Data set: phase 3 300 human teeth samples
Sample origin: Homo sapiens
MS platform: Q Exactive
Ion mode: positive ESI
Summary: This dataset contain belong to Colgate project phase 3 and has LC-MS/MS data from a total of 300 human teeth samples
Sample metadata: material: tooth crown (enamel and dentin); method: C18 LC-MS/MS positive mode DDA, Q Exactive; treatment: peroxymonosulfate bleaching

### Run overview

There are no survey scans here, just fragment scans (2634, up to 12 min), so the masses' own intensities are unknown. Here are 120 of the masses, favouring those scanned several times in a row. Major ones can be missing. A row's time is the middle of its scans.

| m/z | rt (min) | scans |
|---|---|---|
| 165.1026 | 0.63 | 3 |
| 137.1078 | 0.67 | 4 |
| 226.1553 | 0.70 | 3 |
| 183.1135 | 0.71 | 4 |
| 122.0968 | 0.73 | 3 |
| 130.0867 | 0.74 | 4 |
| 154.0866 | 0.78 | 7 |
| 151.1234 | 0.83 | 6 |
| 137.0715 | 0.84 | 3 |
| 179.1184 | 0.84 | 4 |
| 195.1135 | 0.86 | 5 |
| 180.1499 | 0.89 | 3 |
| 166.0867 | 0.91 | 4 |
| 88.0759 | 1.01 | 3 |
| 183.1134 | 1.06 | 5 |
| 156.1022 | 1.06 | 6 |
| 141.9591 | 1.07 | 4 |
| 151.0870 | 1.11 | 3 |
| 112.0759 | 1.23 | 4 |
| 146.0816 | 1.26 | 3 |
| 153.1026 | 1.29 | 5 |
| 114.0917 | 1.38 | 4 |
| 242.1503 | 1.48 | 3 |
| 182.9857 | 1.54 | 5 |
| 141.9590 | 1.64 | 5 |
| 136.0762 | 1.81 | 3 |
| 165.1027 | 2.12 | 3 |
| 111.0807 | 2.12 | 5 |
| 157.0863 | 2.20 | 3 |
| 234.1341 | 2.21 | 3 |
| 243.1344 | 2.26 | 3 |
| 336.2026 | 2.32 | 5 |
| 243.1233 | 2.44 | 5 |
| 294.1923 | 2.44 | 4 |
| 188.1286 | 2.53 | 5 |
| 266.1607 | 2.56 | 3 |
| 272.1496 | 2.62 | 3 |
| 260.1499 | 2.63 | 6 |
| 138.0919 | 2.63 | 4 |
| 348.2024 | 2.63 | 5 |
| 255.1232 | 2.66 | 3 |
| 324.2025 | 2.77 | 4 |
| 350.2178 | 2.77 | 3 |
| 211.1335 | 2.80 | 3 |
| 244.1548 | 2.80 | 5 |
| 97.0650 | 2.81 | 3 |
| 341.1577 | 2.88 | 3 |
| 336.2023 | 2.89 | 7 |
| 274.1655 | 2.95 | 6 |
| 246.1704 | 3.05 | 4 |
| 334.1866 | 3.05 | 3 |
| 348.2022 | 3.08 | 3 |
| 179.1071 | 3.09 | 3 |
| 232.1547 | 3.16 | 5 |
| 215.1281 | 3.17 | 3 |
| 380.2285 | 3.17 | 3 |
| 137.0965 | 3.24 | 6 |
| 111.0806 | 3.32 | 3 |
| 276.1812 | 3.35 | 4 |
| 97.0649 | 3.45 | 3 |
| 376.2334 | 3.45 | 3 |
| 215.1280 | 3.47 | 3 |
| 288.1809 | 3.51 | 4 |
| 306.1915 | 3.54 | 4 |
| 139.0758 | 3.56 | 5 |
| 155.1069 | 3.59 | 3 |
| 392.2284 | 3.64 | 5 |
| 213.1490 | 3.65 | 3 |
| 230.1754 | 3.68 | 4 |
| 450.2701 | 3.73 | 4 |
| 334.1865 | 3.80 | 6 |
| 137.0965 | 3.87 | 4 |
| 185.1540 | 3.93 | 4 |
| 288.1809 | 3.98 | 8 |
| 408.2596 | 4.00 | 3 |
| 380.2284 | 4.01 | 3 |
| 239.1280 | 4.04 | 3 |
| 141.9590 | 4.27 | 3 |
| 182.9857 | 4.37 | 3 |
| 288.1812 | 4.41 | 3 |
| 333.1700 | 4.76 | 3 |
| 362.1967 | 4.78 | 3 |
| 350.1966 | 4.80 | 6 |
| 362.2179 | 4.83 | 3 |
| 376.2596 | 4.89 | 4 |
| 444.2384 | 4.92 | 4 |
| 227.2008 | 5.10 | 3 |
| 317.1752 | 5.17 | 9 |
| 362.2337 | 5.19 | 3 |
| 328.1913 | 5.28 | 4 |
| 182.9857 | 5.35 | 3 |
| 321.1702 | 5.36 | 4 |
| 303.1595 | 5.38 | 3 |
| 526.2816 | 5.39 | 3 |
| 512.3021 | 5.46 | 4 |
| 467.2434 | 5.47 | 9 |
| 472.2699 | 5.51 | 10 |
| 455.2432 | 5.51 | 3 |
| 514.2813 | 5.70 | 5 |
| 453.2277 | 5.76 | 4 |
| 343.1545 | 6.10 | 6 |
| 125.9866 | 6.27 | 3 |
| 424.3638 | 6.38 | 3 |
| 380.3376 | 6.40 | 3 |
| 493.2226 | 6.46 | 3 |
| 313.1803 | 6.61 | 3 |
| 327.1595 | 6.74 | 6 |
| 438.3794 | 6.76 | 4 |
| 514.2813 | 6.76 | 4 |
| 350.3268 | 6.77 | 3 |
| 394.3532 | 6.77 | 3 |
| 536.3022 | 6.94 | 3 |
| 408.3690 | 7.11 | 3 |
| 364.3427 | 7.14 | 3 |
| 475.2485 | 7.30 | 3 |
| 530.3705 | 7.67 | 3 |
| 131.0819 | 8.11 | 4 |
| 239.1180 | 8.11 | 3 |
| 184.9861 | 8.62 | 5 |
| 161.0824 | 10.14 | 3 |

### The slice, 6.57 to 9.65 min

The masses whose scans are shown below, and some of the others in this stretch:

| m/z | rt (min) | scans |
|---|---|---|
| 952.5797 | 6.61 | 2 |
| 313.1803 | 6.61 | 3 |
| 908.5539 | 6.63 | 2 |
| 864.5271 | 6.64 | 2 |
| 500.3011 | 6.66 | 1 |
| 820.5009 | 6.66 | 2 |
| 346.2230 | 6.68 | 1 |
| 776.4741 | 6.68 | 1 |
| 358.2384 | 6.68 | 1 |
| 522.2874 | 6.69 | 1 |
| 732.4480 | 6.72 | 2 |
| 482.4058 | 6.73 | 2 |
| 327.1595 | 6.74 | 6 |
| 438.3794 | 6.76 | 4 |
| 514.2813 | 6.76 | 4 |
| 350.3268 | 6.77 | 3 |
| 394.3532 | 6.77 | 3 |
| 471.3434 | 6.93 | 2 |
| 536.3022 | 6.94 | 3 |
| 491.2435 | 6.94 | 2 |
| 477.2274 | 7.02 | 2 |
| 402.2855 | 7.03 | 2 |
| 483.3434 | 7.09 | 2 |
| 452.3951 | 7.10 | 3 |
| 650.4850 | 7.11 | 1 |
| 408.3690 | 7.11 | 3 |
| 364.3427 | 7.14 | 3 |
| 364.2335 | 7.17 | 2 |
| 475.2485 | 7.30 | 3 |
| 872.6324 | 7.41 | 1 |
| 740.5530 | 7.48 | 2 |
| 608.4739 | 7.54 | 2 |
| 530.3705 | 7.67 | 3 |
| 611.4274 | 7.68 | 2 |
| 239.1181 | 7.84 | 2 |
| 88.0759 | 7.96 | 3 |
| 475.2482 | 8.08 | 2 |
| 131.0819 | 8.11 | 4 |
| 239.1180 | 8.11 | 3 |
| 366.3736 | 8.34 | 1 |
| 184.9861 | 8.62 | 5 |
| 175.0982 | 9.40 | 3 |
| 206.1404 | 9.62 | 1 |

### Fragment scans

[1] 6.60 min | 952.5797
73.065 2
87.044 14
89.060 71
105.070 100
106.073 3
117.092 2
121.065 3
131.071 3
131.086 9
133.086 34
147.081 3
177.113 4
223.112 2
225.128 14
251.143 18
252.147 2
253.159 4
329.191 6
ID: Small ions: 133.086 C6H13O3+, 131.086 C10H11+, 105.070 C8H9+, 89.060 C4H9O2+, 87.044 C4H7O2+. Commonly read as 133.086 (polyethylene glycol unit), 89.060 (polyethylene glycol unit), though other structures fit. Formula: undetermined. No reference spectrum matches.

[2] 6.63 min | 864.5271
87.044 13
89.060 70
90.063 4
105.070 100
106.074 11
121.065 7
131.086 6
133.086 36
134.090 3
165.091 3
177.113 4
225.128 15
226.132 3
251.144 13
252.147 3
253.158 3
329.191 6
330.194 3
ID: Small ions: 133.086 C6H13O3+, 131.086 C10H11+, 121.065 C8H9O+, 105.070 C8H9+, 89.060 C4H9O2+, 87.044 C4H7O2+. Commonly read as 133.086 (polyethylene glycol unit), 89.060 (polyethylene glycol unit), though other structures fit. Formula: undetermined. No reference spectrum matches.

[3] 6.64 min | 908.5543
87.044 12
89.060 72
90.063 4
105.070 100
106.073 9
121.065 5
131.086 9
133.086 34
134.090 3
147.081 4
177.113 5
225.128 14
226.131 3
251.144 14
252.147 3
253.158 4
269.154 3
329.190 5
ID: Small ions: 133.086 C6H13O3+, 131.086 C10H11+, 121.065 C8H9O+, 105.070 C8H9+, 89.060 C4H9O2+, 87.044 C4H7O2+. Commonly read as 133.086 (polyethylene glycol unit), 89.060 (polyethylene glycol unit), though other structures fit. Formula: undetermined. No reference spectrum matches.

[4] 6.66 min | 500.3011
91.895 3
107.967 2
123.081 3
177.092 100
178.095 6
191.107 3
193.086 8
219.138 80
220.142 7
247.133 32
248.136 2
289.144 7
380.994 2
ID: Ion formula probably C29H42NO6+. Confidence 0.62.
Peak formulas, by exact mass: m/z 177.092 C11H13O2+; m/z 193.086 C11H13O3+; m/z 219.138 C14H19O2+; m/z 247.133 C15H19O3+; m/z 289.144 C17H21O4+

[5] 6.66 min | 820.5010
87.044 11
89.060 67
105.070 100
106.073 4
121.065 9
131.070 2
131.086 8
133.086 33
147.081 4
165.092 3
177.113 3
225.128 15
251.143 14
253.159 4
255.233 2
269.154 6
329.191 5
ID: Small ions: 133.086 C6H13O3+, 131.086 C10H11+, 121.065 C8H9O+, 105.070 C8H9+, 89.060 C4H9O2+, 87.044 C4H7O2+. Commonly read as 133.086 (polyethylene glycol unit), 89.060 (polyethylene glycol unit), though other structures fit. Formula: undetermined. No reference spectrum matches.

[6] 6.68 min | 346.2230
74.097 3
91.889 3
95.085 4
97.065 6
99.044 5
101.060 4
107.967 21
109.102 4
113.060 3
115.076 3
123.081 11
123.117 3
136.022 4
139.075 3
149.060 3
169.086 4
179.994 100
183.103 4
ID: Ion formula probably C17H32NO6+.

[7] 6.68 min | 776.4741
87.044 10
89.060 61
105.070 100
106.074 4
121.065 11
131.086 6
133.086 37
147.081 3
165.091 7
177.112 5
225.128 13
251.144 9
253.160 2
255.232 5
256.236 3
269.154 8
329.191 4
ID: Small ions: 133.086 C6H13O3+, 131.086 C10H11+, 121.065 C8H9O+, 105.070 C8H9+, 89.060 C4H9O2+, 87.044 C4H7O2+. Commonly read as 133.086 (polyethylene glycol unit), 89.060 (polyethylene glycol unit), though other structures fit. Formula: undetermined. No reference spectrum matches.

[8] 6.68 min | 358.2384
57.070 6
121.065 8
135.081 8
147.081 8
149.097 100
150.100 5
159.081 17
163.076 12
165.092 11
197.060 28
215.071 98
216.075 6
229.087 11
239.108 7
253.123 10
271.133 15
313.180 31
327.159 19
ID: Ion formula probably C22H32NO3+. Confidence 0.68.
Peak formulas, by exact mass: m/z 57.070 C4H9+; m/z 121.065 C8H9O+; m/z 135.081 C9H11O+; m/z 147.081 C10H11O+; m/z 149.097 C10H13O+; m/z 159.081 C11H11O+; m/z 163.076 C10H11O2+; m/z 165.092 C10H13O2+; m/z 215.071 C13H11O3+; m/z 229.087 C14H13O3+; m/z 271.133 C17H19O3+ loss of C5H13N; m/z 313.180 C20H25O3+ loss of C2H7N

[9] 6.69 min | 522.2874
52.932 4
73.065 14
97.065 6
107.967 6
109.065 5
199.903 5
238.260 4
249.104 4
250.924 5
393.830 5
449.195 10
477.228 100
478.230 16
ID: Neutral losses: C2H7N to 477.228. Small ions: 109.065 C7H9O+, 97.065 C6H9O+, 73.065 C4H9O+. Ranked ion formulas (unconfirmed): C31H40NO6+, score 0.12. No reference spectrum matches.

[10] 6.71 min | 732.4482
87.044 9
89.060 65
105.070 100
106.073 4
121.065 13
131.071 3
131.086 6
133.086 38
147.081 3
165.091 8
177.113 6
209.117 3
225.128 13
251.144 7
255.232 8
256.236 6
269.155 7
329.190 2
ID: Small ions: 133.086 C6H13O3+, 131.086 C10H11+, 121.065 C8H9O+, 105.070 C8H9+, 89.060 C4H9O2+, 87.044 C4H7O2+. Commonly read as 133.086 (polyethylene glycol unit), 89.060 (polyethylene glycol unit), though other structures fit. Formula: undetermined. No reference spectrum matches.

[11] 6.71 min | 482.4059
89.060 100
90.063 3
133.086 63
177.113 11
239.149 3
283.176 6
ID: Likely formula C25H52O7 ([M+NH4]+, ion C25H56NO7+). Confidence 0.88.
Ranked candidates for C25H52O7 [M+NH4]+: CCCCCCCCCCCCCOCCOCCOCCOCCOCCOCCO: 27%; CCCCCCCCCCCC(C)OCCOCCOCCOCCOCCOCCO (in silico): 8%; not listed: 65%
Peak formulas, by exact mass: m/z 283.176 C12H27O7+

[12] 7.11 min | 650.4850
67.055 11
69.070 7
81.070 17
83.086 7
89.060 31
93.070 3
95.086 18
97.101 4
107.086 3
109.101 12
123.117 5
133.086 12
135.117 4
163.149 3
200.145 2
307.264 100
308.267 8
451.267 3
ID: Likely formula C34H64O10 ([M+NH4]+, ion C34H68NO10+). Confidence 0.92.
Ranked candidates for C34H64O10 [M+NH4]+: CCCCCC=CCC=CCCCCCCCC(=O)OCCOCCOCCOCCOCCOCCOCCOCCO (in silico): 19%; not listed: 81%
Peak formulas, by exact mass: m/z 67.055 C5H7+; m/z 69.070 C5H9+; m/z 81.070 C6H9+; m/z 83.086 C6H11+; m/z 95.086 C7H11+; m/z 97.101 C7H13+; m/z 109.101 C8H13+; m/z 123.117 C9H15+; m/z 307.264 C20H35O2+

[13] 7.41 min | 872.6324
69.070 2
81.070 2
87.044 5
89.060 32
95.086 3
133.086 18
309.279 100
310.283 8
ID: Likely formula C44H86O15 ([M+NH4]+, ion C44H90NO15+). Confidence 0.92.
Ranked candidates for C44H86O15 [M+NH4]+: CCCCCCCCC=CCCCCCCCC(=O)OCCOCCOCCOCCOCCOCCOCCOCCOCCOCCOCCOCCOCCO (in silico): 20%; not listed: 80%
Peak formulas, by exact mass: m/z 87.044 C4H7O2+; m/z 89.060 C4H9O2+; m/z 133.086 C6H13O3+; m/z 309.279 C20H37O2+

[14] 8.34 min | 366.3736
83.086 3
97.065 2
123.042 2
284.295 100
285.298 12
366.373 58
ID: Likely formula C24H47NO ([M+H]+, ion C24H48NO+). Confidence 0.96.
Ranked candidates for C24H47NO [M+H]+: N-cyclohexyloctadecanamide, CCCCCCCCCCCCCCCCCC(=O)NC1CCCCC1: 36%; not listed: 64%
Peak formulas, by exact mass: m/z 284.295 C18H38NO+ loss of C6H10; m/z 366.373 C24H48NO+ (precursor)

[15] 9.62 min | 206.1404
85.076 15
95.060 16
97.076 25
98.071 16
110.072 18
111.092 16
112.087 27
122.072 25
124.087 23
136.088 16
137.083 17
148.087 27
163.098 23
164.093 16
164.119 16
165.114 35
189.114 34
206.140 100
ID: Composition C10H16N5+; not identified further. Confidence 0.97.
Peak formulas, by exact mass: m/z 85.076 C4H9N2+; m/z 95.060 C5H7N2+; m/z 97.076 C5H9N2+; m/z 98.071 C4H8N3+; m/z 110.072 C5H8N3+ loss of C5H8N2; m/z 111.092 C6H11N2+ loss of C4H5N3; m/z 112.087 C5H10N3+ loss of C5H6N2; m/z 122.072 C6H8N3+ loss of C4H8N2; m/z 124.087 C6H10N3+ loss of C4H6N2; m/z 136.088 C7H10N3+ loss of C3H6N2; m/z 137.083 C6H9N4+ loss of C4H7N; m/z 148.087 C8H10N3+ loss of C2H6N2; m/z 163.098 C8H11N4+ loss of C2H5N; m/z 164.093 C7H10N5+ loss of C3H6; m/z 164.119 C9H14N3+ loss of CH2N2; m/z 165.114 C8H13N4+ loss of C2H3N; m/z 189.114 C10H13N4+ loss of NH3; m/z 206.140 C10H16N5+ (precursor)

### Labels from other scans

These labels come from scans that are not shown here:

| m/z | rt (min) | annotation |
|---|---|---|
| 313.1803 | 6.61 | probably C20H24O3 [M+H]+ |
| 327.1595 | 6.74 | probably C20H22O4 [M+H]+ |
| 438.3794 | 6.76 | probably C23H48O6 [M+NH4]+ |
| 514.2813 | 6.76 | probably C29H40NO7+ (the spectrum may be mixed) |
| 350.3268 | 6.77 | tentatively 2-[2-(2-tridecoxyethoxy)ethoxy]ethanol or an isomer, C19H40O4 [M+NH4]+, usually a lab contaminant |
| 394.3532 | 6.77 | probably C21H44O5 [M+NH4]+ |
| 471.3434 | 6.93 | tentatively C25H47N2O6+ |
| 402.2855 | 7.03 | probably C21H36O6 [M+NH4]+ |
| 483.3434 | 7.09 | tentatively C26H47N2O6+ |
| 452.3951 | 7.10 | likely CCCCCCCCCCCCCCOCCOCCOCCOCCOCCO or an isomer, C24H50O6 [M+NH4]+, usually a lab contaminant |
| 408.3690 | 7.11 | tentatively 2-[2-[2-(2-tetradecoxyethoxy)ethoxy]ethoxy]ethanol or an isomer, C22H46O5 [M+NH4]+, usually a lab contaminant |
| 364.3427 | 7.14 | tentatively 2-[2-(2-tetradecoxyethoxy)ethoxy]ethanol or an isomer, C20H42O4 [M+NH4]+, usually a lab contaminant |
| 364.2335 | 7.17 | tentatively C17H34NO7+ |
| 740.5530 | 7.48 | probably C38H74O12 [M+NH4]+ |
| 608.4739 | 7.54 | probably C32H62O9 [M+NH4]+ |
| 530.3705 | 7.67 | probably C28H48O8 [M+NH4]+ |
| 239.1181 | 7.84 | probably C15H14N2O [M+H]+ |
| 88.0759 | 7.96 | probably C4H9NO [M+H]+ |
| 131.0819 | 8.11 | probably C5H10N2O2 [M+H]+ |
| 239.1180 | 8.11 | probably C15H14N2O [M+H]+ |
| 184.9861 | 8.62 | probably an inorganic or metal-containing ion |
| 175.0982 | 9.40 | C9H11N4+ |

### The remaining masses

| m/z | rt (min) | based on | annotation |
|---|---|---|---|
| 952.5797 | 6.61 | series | probably a PEG-type polymer or detergent, in a series with steps of C2H4O |
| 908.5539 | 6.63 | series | probably a PEG-type polymer or detergent, in a series with steps of C2H4O |
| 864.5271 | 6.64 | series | probably a PEG-type polymer or detergent, in a series with steps of C2H4O |
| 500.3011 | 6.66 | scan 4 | tentatively C29H42NO6+ |
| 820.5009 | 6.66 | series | probably a PEG-type polymer or detergent, in a series with steps of C2H4O |
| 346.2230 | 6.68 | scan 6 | tentatively C17H32NO6+ |
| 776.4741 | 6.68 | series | probably a PEG-type polymer or detergent, in a series with steps of C2H4O |
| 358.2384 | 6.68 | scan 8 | tentatively C22H32NO3+ |
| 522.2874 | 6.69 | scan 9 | unknown |
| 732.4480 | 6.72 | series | probably a PEG-type polymer or detergent, in a series with steps of C2H4O |
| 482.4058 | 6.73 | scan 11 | probably C25H52O7 [M+NH4]+ |
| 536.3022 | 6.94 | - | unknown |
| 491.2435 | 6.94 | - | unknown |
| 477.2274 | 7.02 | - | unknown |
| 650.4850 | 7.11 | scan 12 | probably C34H64O10 [M+NH4]+ |
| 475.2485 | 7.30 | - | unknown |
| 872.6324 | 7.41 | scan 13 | probably C44H86O15 [M+NH4]+ |
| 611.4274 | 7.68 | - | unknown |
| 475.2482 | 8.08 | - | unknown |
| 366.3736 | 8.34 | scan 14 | probably C24H47NO [M+H]+ |
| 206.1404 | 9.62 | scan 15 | C10H16N5+ |